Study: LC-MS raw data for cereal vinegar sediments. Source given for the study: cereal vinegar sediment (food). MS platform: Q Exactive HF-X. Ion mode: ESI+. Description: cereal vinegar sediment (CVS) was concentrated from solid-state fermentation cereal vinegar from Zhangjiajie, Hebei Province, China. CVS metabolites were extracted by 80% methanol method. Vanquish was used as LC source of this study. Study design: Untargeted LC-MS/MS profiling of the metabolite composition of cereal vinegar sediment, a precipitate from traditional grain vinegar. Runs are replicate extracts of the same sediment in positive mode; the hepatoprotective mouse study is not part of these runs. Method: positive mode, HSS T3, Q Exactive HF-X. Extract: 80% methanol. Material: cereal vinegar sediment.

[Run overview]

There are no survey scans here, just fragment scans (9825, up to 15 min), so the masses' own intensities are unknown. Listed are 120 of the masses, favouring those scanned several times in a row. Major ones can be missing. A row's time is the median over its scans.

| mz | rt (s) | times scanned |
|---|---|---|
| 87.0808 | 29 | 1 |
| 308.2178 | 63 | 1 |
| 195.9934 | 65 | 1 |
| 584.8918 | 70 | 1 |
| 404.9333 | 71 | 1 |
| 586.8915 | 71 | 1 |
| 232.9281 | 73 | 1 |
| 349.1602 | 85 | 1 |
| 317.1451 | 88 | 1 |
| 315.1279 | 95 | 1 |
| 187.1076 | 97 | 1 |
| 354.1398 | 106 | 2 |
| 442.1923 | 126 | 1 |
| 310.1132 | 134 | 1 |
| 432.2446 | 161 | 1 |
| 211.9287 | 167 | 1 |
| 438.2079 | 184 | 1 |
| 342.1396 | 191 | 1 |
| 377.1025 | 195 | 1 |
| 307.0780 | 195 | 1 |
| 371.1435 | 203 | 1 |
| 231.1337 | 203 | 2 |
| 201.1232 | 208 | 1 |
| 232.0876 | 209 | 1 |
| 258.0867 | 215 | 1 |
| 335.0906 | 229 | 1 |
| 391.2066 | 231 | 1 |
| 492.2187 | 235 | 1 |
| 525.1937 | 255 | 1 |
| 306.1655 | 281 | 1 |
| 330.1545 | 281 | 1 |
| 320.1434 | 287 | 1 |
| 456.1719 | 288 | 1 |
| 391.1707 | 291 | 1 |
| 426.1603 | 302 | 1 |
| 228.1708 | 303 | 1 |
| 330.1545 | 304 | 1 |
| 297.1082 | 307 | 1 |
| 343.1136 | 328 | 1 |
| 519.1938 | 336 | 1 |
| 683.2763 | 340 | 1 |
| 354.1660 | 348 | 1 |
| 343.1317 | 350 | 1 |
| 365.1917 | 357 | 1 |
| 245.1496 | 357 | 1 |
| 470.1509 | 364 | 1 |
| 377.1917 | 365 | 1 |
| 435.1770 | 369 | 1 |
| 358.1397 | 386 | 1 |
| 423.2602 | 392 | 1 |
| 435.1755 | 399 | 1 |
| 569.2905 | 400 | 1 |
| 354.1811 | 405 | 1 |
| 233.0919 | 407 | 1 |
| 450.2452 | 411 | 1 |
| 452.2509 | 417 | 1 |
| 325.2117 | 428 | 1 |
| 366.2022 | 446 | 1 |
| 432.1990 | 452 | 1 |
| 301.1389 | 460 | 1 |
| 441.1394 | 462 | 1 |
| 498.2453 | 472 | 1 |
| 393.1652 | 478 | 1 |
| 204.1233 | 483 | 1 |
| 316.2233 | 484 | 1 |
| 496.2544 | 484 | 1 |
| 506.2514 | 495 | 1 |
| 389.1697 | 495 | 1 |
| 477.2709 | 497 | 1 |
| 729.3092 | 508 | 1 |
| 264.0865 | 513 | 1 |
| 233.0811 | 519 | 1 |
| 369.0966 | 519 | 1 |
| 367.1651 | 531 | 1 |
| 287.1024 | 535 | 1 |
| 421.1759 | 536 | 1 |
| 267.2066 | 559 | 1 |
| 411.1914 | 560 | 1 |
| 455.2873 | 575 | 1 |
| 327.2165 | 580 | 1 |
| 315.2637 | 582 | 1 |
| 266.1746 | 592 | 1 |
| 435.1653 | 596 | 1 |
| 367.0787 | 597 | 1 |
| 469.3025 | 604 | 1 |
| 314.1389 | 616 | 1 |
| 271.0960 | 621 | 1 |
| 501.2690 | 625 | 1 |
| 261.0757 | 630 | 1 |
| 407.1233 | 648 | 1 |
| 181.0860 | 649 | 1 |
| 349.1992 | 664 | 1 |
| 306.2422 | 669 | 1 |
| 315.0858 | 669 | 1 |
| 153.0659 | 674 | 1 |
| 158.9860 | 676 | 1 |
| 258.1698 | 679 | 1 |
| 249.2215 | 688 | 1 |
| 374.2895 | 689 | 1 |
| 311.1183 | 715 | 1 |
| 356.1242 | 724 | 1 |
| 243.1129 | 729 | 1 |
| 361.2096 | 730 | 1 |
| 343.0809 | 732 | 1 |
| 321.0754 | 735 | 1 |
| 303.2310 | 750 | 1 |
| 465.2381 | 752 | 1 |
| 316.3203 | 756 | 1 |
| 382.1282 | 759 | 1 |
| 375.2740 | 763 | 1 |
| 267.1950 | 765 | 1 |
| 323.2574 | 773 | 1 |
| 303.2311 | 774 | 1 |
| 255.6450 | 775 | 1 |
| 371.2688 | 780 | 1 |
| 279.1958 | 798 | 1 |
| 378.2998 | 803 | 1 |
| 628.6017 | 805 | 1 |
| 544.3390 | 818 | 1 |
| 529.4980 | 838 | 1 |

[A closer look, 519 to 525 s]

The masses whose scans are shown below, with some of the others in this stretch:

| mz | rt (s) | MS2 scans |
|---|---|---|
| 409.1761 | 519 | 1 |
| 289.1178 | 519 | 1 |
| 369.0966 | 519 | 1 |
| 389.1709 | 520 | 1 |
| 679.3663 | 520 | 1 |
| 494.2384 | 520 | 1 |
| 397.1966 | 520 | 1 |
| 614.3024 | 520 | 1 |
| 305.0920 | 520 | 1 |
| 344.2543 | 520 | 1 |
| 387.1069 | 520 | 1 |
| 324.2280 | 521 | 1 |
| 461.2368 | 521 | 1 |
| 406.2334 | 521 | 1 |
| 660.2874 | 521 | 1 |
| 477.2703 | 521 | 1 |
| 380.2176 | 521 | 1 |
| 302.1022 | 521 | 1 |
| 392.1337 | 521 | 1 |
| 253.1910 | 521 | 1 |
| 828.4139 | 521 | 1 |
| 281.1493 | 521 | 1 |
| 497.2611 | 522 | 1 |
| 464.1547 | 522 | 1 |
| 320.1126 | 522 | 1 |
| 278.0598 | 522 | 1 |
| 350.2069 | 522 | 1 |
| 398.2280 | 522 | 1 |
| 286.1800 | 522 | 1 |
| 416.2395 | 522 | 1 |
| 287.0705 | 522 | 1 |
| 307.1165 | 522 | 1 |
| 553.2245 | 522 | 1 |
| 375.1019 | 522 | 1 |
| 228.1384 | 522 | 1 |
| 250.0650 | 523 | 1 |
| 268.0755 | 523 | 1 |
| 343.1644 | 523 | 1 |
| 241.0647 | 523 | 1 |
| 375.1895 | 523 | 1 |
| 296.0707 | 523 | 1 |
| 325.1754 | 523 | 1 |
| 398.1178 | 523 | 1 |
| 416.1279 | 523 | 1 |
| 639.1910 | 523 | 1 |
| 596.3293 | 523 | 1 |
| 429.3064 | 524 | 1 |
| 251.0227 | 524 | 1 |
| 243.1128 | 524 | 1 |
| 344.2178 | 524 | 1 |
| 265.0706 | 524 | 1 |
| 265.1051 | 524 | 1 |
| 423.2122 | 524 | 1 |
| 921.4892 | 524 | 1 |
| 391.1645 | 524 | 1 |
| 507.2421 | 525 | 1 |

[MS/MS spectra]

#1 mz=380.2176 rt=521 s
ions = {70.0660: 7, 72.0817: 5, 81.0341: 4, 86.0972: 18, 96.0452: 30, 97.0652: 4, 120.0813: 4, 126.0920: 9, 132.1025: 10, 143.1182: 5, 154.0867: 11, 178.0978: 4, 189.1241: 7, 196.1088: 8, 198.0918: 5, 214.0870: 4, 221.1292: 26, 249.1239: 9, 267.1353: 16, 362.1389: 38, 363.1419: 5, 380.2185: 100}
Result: Tentative composition C19H30N3O5+. Confidence 0.56.
Assigned peaks:
70.0660: C4H8N+
72.0817: C4H10N+
81.0341: C5H5O+
86.0972: C5H12N+
96.0452: C5H6NO+
97.0652: C6H9O+
120.0813: C8H10N+
126.0920: C7H12NO+
132.1025: C6H14NO2+
143.1182: C7H15N2O+
154.0867: C8H12NO2+
178.0978: C9H12N3O+
189.1241: C8H17N2O3+ (loss of C11H13NO2)
196.1088: C9H14N3O2+ (loss of C10H16O3)
198.0918: C13H12NO+
221.1292: C12H17N2O2+ (loss of C7H13NO3)
249.1239: C13H17N2O3+ (loss of C6H13NO2)
267.1353: C13H19N2O4+ (loss of C6H11NO)
380.2185: C19H30N3O5+ precursor

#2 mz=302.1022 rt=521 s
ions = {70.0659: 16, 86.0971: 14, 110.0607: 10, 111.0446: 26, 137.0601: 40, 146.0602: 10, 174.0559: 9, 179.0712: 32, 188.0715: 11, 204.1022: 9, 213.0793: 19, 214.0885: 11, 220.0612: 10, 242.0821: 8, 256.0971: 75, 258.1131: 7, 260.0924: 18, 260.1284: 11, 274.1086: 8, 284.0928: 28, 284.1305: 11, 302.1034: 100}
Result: Ion formula C16H16NO5+; adduct and structure open. Confidence 0.99.
Assigned peaks:
70.0659: C4H8N+
110.0607: C6H8NO+ (loss of C10H8O4)
111.0446: C6H7O2+ (loss of C10H9NO3)
137.0601: C8H9O2+ (loss of C8H7NO3)
146.0602: C9H8NO+ (loss of C7H8O4)
174.0559: C10H8NO2+ (loss of C6H8O3)
179.0712: C10H11O3+ (loss of C6H5NO2)
188.0715: C11H10NO2+ (loss of C5H6O3)
204.1022: C12H14NO2+ (loss of C4H2O3)
213.0793: C13H11NO2+•
220.0612: C11H10NO4+ (loss of C5H6O)
242.0821: C14H12NO3+ (loss of C2H4O2)
256.0971: C15H14NO3+ (loss of CH2O2)
258.1131: C15H16NO3+ (loss of CO2)
260.0924: C14H14NO4+ (loss of C2H2O)
274.1086: C15H16NO4+ (loss of CO)
284.0928: C16H14NO4+ (loss of H2O)
302.1034: C16H16NO5+ precursor

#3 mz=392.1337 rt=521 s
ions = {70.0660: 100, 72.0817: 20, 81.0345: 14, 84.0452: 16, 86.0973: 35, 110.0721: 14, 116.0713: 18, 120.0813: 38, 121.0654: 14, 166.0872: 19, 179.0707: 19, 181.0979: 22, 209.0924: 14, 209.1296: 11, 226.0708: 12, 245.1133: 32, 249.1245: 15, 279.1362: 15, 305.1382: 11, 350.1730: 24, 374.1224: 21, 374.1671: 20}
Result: Tentative composition C19H22NO8+. Confidence 0.80.
Assigned peaks:
70.0660: C4H8N+
72.0817: C4H10N+
81.0345: C5H5O+
84.0452: C4H6NO+
86.0973: C5H12N+
116.0713: C5H10NO2+
120.0813: C8H10N+
121.0654: C8H9O+
166.0872: C9H12NO2+
179.0707: C10H11O3+

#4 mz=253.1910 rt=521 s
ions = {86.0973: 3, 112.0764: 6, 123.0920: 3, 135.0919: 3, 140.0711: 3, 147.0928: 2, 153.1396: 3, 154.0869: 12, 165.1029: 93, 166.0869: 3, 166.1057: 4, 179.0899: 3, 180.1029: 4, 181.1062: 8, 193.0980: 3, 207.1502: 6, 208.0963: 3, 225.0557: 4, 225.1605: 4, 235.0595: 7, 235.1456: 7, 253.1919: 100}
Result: Low-mass fragments fit 165.1029 C9H13N2O+, 154.0869 C8H12NO2+, 112.0764 C6H10NO+. Tentative formulas, best first: C14H25N2O2+ 0.28.

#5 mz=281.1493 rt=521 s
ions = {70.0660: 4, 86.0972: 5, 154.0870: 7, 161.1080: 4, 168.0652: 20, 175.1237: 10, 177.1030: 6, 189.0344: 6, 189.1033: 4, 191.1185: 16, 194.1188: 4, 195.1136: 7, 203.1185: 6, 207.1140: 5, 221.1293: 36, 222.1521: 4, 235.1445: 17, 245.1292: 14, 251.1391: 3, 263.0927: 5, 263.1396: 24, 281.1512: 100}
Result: C14H21N2O4+; most likely C14H20N2O4 as [M+H]+. No structure assigned. Confidence 0.80.
Assigned peaks:
70.0660: C4H8N+
86.0972: C5H12N+ (loss of C9H9NO4)
154.0870: C8H12NO2+ (loss of C6H9NO2)
161.1080: C10H13N2+ (loss of C4H8O4)
175.1237: C11H15N2+ (loss of C3H6O4)
177.1030: C10H13N2O+ (loss of C4H8O3)
189.1033: C11H13N2O+ (loss of C3H8O3)
191.1185: C11H15N2O+ (loss of C3H6O3)
194.1188: C11H16NO2+ (loss of C3H5NO2)
195.1136: C10H15N2O2+ (loss of C4H6O2)
203.1185: C12H15N2O+ (loss of C2H6O3)
207.1140: C11H15N2O2+ (loss of C3H6O2)
221.1293: C12H17N2O2+ (loss of C2H4O2)
235.1445: C13H19N2O2+ (loss of CH2O2)
245.1292: C14H17N2O2+ (loss of 2 H2O)
263.1396: C14H19N2O3+ (loss of H2O)
281.1512: C14H21N2O4+ precursor

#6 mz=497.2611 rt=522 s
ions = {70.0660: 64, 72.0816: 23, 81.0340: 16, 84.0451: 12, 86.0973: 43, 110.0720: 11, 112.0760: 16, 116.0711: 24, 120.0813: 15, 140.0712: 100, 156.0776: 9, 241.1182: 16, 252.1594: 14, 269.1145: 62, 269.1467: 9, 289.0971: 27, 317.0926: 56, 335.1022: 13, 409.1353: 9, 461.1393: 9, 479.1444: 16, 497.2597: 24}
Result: Low-mass fragments fit 156.0776 C6H10N3O2+, 140.0712 C7H10NO2+, 120.0813 C8H10N+, 116.0711 C5H10NO2+, 112.0760 C6H10NO+, 110.0720 C5H8N3+, 86.0973 C5H12N+, 84.0451 C4H6NO+, 81.0340 C5H5O+, 72.0816 C4H10N+, 70.0660 C4H8N+.

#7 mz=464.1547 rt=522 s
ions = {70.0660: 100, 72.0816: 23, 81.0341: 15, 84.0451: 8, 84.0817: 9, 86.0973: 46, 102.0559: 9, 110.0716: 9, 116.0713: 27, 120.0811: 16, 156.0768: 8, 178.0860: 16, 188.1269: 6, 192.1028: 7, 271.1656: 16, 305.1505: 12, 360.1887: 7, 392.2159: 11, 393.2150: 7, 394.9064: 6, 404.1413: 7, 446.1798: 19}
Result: Low-mass fragments fit 156.0768 C6H10N3O2+, 120.0811 C8H10N+, 116.0713 C5H10NO2+, 110.0716 C5H8N3+, 102.0559 C4H8NO2+, 86.0973 C5H12N+, 84.0817 C5H10N+, 84.0451 C4H6NO+, 81.0341 C5H5O+, 72.0816 C4H10N+, 70.0660 C4H8N+.

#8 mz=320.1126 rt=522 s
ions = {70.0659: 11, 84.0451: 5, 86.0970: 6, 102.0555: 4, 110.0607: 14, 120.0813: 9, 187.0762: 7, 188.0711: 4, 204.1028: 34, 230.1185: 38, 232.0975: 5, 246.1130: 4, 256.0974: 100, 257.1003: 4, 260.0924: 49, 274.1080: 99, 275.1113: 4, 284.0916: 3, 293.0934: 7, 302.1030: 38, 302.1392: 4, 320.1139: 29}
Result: Ion formula C16H18NO6+; adduct and structure open. Confidence 1.00.
Assigned peaks:
70.0659: C4H8N+
84.0451: C4H6NO+
86.0970: C5H12N+
110.0607: C6H8NO+
120.0813: C8H10N+
187.0762: C12H11O2+ (loss of C4H7NO4)
204.1028: C12H14NO2+ (loss of C4H4O4)
230.1185: C14H16NO2+ (loss of C2H2O4)
232.0975: C13H14NO3+ (loss of C3H4O3)
246.1130: C14H16NO3+ (loss of C2H2O3)
256.0974: C15H14NO3+ (loss of CH2O2 + H2O)
260.0924: C14H14NO4+ (loss of C2H4O2)
274.1080: C15H16NO4+ (loss of CH2O2)
302.1030: C16H16NO5+ (loss of H2O)
320.1139: C16H18NO6+ precursor

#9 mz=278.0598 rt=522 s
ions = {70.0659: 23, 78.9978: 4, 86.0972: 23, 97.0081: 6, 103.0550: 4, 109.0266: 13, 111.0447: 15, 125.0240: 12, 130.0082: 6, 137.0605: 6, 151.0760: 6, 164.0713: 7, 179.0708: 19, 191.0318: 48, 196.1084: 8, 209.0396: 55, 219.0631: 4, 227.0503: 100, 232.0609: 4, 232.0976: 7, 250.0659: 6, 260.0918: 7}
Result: Low-mass fragments fit 125.0240 C6H5O3+, 111.0447 C6H7O2+, 70.0659 C4H8N+.

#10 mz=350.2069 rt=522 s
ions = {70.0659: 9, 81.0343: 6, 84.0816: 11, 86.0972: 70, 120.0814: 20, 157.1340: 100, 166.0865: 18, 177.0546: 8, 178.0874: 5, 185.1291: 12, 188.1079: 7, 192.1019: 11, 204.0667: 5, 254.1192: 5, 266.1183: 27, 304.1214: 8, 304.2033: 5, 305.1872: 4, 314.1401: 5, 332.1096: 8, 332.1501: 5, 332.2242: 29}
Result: [M+H]+ of C18H27N3O4; a weak lead is Ala-Leu-Phe, CC(C)CC(NC(=O)C(C)N)C(=O)NC(Cc1ccccc1)C(=O)O or something close to it. Confidence 0.51.
Structure candidates for C18H27N3O4 [M+H]+, most likely first:
13% Ala-Leu-Phe, CC(C)CC(NC(=O)C(C)N)C(=O)NC(Cc1ccccc1)C(=O)O
12% Leu-Ala-Phe, CC(C)CC(N)C(=O)NC(C)C(=O)NC(Cc1ccccc1)C(=O)O
7% Ala-Ile-Phe, CCC(C)C(NC(=O)C(C)N)C(=O)NC(Cc1ccccc1)C(=O)O
4% Ala-Phe-Leu, CC(C)CC(NC(=O)C(Cc1ccccc1)NC(=O)C(C)N)C(=O)O
4% Ile-Ala-Phe, CCC(C)C(N)C(=O)NC(C)C(=O)NC(Cc1ccccc1)C(=O)O
60% something else
Assigned peaks:
70.0659: C4H8N+
81.0343: C5H5O+
84.0816: C5H10N+
86.0972: C5H12N+
120.0814: C8H10N+
157.1340: C8H17N2O+ (loss of C10H11NO3)
166.0865: C9H12NO2+ (loss of C9H16N2O2)
177.0546: C10H9O3+ (loss of C8H19N3O)
178.0874: C10H12NO2+ (loss of C8H16N2O2)
185.1291: C9H17N2O2+ (loss of C9H11NO2)
188.1079: C12H14NO+ (loss of C6H14N2O3)
192.1019: C11H14NO2+ (loss of C7H14N2O2)
204.0667: C11H10NO3+ (loss of C7H18N2O)
254.1192: C16H16NO2+
304.2033: C17H26N3O2+ (loss of CH2O2)
305.1872: C17H25N2O3+ (loss of CH3NO)

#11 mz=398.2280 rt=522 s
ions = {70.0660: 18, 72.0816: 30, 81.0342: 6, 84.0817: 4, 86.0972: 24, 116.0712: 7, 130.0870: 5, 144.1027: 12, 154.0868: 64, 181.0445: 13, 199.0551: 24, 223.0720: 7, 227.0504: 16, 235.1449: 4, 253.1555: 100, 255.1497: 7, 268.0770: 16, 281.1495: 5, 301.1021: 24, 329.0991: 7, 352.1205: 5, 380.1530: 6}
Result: Tentative composition C19H32N3O6+. Confidence 0.54.
Assigned peaks:
70.0660: C4H8N+
72.0816: C4H10N+
81.0342: C5H5O+
84.0817: C5H10N+
86.0972: C5H12N+
116.0712: C5H10NO2+
130.0870: C6H12NO2+
144.1027: C7H14NO2+
154.0868: C8H12NO2+
223.0720: C10H11N2O4+ (loss of C9H21NO2)
235.1449: C13H19N2O2+ (loss of C6H13NO4)
253.1555: C13H21N2O3+ (loss of C6H11NO3)
255.1497: C16H19N2O+

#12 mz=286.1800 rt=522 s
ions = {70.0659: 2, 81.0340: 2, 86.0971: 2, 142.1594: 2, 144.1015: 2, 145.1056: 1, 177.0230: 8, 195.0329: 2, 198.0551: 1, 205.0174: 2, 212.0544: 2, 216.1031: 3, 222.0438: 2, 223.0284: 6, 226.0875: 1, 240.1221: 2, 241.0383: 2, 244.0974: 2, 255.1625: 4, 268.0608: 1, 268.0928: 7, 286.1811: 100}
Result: Probably not a sample metabolite as such: calcium adduct ion, CaC12H28N3O2+. Confidence 0.54.

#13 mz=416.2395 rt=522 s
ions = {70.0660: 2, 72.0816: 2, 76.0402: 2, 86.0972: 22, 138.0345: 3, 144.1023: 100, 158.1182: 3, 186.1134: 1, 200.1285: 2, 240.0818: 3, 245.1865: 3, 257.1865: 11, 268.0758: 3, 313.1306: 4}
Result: Tentative formulas, best first: C19H34N3O7+ 0.55. If right, neutral C19H33N3O7, [M+H]+. Assuming C19H34N3O7+: peaks explained: 257.1865 C13H25N2O3+, 144.1023 C7H14NO2+, 86.0972 C5H12N+.

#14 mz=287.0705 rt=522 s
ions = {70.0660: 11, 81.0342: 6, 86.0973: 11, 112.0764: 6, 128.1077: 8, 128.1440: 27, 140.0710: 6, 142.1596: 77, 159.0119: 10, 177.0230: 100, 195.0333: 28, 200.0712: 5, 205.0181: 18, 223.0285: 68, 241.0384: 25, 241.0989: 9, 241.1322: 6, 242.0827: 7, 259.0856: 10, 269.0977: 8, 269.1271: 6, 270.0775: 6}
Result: Low-mass fragments fit 140.0710 C7H10NO2+, 128.1077 C7H14NO+, 112.0764 C6H10NO+, 86.0973 C5H12N+, 81.0342 C5H5O+, 70.0660 C4H8N+.

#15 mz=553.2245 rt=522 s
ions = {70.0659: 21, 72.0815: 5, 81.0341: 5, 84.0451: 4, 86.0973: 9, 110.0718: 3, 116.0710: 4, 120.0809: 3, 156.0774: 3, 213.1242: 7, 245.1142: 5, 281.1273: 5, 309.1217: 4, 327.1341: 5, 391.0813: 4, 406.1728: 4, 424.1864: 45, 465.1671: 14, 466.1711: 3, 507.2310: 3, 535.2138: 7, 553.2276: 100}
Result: Tentative formulas, best first: C25H27F2N10O3+ 0.86; C23H33N6O10+ 0.09. If right, neutral C25H26F2N10O3, [M+H]+. Assuming C25H27F2N10O3+: fragment formulas: 535.2138 C25H25F2N10O2+, 391.0813 C16H8FN10O2+, 245.1142 C16H15F2+, 213.1242 C10H17N2O3+, 156.0774 C6H10N3O2+, 120.0809 C8H10N+, 116.0710 C5H10NO2+, 110.0718 C5H8N3+, 86.0973 C5H12N+, 84.0451 C4H6NO+, 72.0815 C4H10N+, 70.0659 C4H8N+.

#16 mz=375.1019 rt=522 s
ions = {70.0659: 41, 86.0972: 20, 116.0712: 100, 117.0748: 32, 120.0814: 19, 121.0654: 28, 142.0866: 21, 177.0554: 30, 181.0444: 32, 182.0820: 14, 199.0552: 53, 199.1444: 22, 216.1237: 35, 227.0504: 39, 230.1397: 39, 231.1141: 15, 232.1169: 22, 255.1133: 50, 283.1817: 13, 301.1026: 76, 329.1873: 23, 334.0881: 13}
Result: Losses from the precursor: C2H2O3 to 301.1026. Low-mass fragments fit 142.0866 C7H12NO2+, 121.0654 C8H9O+, 120.0814 C8H10N+, 116.0712 C5H10NO2+, 86.0972 C5H12N+, 70.0659 C4H8N+. Tentative formulas, best first: C18H19N2O5S+ 0.16.

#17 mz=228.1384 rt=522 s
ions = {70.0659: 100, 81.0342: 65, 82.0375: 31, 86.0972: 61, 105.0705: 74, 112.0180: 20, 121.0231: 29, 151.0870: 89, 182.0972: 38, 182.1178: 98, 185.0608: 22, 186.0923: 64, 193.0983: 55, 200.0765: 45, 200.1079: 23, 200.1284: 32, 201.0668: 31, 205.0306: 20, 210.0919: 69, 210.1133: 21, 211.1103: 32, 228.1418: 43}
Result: Tentative composition C15H18NO+.

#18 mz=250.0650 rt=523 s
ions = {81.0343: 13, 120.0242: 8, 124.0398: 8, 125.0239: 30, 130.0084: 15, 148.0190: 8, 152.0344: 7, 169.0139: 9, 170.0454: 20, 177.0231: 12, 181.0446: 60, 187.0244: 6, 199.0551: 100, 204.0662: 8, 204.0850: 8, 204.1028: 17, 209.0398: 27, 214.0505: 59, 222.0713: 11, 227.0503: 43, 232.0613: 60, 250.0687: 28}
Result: Losses from the precursor: CO to 222.0713. Low-mass fragments fit 124.0398 C6H6NO2+, 81.0343 C5H5O+.

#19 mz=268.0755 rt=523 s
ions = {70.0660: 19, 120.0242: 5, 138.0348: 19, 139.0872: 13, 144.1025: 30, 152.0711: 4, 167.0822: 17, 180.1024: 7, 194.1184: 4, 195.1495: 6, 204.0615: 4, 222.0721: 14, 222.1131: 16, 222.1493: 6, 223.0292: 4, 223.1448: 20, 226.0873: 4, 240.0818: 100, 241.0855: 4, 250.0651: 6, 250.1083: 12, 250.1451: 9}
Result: Reads as metal adduct ion. Confidence 0.54.

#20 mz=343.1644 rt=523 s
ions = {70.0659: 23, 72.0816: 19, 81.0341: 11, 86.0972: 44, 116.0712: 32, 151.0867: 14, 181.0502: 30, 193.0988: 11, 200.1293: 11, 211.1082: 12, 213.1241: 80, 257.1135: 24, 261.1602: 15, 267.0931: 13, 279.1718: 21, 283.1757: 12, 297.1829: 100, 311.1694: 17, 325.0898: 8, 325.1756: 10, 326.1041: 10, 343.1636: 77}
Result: Tentative composition C19H23N2O4+. This scan alone may not settle the call. Confidence 0.73.
Assigned peaks:
70.0659: C4H8N+
72.0816: C4H10N+
81.0341: C5H5O+
86.0972: C5H12N+
116.0712: C5H10NO2+
151.0867: C8H11N2O+ (loss of C11H12O3)
181.0502: C9H9O4+ (loss of C10H14N2)
193.0988: C10H13N2O2+ (loss of C9H10O2)
200.1293: C10H18NO3+ (loss of C9H5NO)
211.1082: C10H15N2O3+ (loss of C9H8O)
213.1241: C10H17N2O3+ (loss of C9H6O)
261.1602: C15H21N2O2+ (loss of C4H2O2)
343.1636: C19H23N2O4+ precursor

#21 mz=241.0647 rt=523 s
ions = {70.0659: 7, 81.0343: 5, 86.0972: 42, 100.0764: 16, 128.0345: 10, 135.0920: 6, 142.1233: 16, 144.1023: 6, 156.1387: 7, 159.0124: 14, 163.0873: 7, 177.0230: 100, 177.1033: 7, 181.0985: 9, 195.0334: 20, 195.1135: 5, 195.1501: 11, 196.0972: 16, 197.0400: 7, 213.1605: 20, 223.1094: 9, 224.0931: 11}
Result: Low-mass fragments fit 135.0920 C8H11N2+, 128.0345 C5H6NO3+, 100.0764 C5H10NO+, 70.0659 C4H8N+.

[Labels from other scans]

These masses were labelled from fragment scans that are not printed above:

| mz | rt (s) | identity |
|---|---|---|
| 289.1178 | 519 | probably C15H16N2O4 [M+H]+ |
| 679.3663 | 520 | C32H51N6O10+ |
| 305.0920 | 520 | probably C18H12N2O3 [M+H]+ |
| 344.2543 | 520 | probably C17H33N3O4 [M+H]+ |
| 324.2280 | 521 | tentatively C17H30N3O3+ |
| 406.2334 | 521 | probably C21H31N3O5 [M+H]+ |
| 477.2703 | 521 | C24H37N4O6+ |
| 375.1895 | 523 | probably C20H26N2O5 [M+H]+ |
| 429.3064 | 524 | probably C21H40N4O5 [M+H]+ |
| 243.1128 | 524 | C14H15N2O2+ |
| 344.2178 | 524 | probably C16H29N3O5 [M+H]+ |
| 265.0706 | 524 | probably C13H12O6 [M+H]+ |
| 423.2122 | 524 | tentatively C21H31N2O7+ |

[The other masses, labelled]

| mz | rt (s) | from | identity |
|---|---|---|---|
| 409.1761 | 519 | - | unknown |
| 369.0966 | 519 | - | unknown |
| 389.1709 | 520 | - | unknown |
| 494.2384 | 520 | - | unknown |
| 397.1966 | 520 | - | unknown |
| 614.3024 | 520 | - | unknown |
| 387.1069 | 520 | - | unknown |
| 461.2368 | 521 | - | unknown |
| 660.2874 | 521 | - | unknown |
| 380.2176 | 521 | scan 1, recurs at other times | tentatively C19H30N3O5+ (perhaps background, or a peak's tail) |
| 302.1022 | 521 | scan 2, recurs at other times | C16H16NO5+ (perhaps background, or a peak's tail) |
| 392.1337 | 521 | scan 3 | tentatively C19H22NO8+ |
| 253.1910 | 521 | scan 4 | unknown |
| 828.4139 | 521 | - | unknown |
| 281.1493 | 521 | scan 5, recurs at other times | probably C14H20N2O4 [M+H]+ (perhaps background, or a peak's tail) |
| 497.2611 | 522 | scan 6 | unknown |
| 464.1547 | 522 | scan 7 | unknown |
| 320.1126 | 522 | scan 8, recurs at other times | C16H18NO6+ (perhaps background, or a peak's tail) |
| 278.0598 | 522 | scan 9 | unknown |
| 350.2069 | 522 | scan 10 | tentatively Ala-Leu-Phe or an isomer, C18H27N3O4 [M+H]+ |
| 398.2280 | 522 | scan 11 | tentatively C19H32N3O6+ |
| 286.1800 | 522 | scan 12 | probably a calcium adduct ion |
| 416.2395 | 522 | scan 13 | unknown |
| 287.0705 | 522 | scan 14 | unknown |
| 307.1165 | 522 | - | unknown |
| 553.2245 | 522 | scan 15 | unknown |
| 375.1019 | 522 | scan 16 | unknown |
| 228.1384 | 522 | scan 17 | tentatively C15H18NO+ |
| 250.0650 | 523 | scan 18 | unknown |
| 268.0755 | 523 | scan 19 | probably a metal adduct ion |
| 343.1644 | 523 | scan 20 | tentatively C19H23N2O4+ |
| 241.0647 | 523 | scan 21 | unknown |
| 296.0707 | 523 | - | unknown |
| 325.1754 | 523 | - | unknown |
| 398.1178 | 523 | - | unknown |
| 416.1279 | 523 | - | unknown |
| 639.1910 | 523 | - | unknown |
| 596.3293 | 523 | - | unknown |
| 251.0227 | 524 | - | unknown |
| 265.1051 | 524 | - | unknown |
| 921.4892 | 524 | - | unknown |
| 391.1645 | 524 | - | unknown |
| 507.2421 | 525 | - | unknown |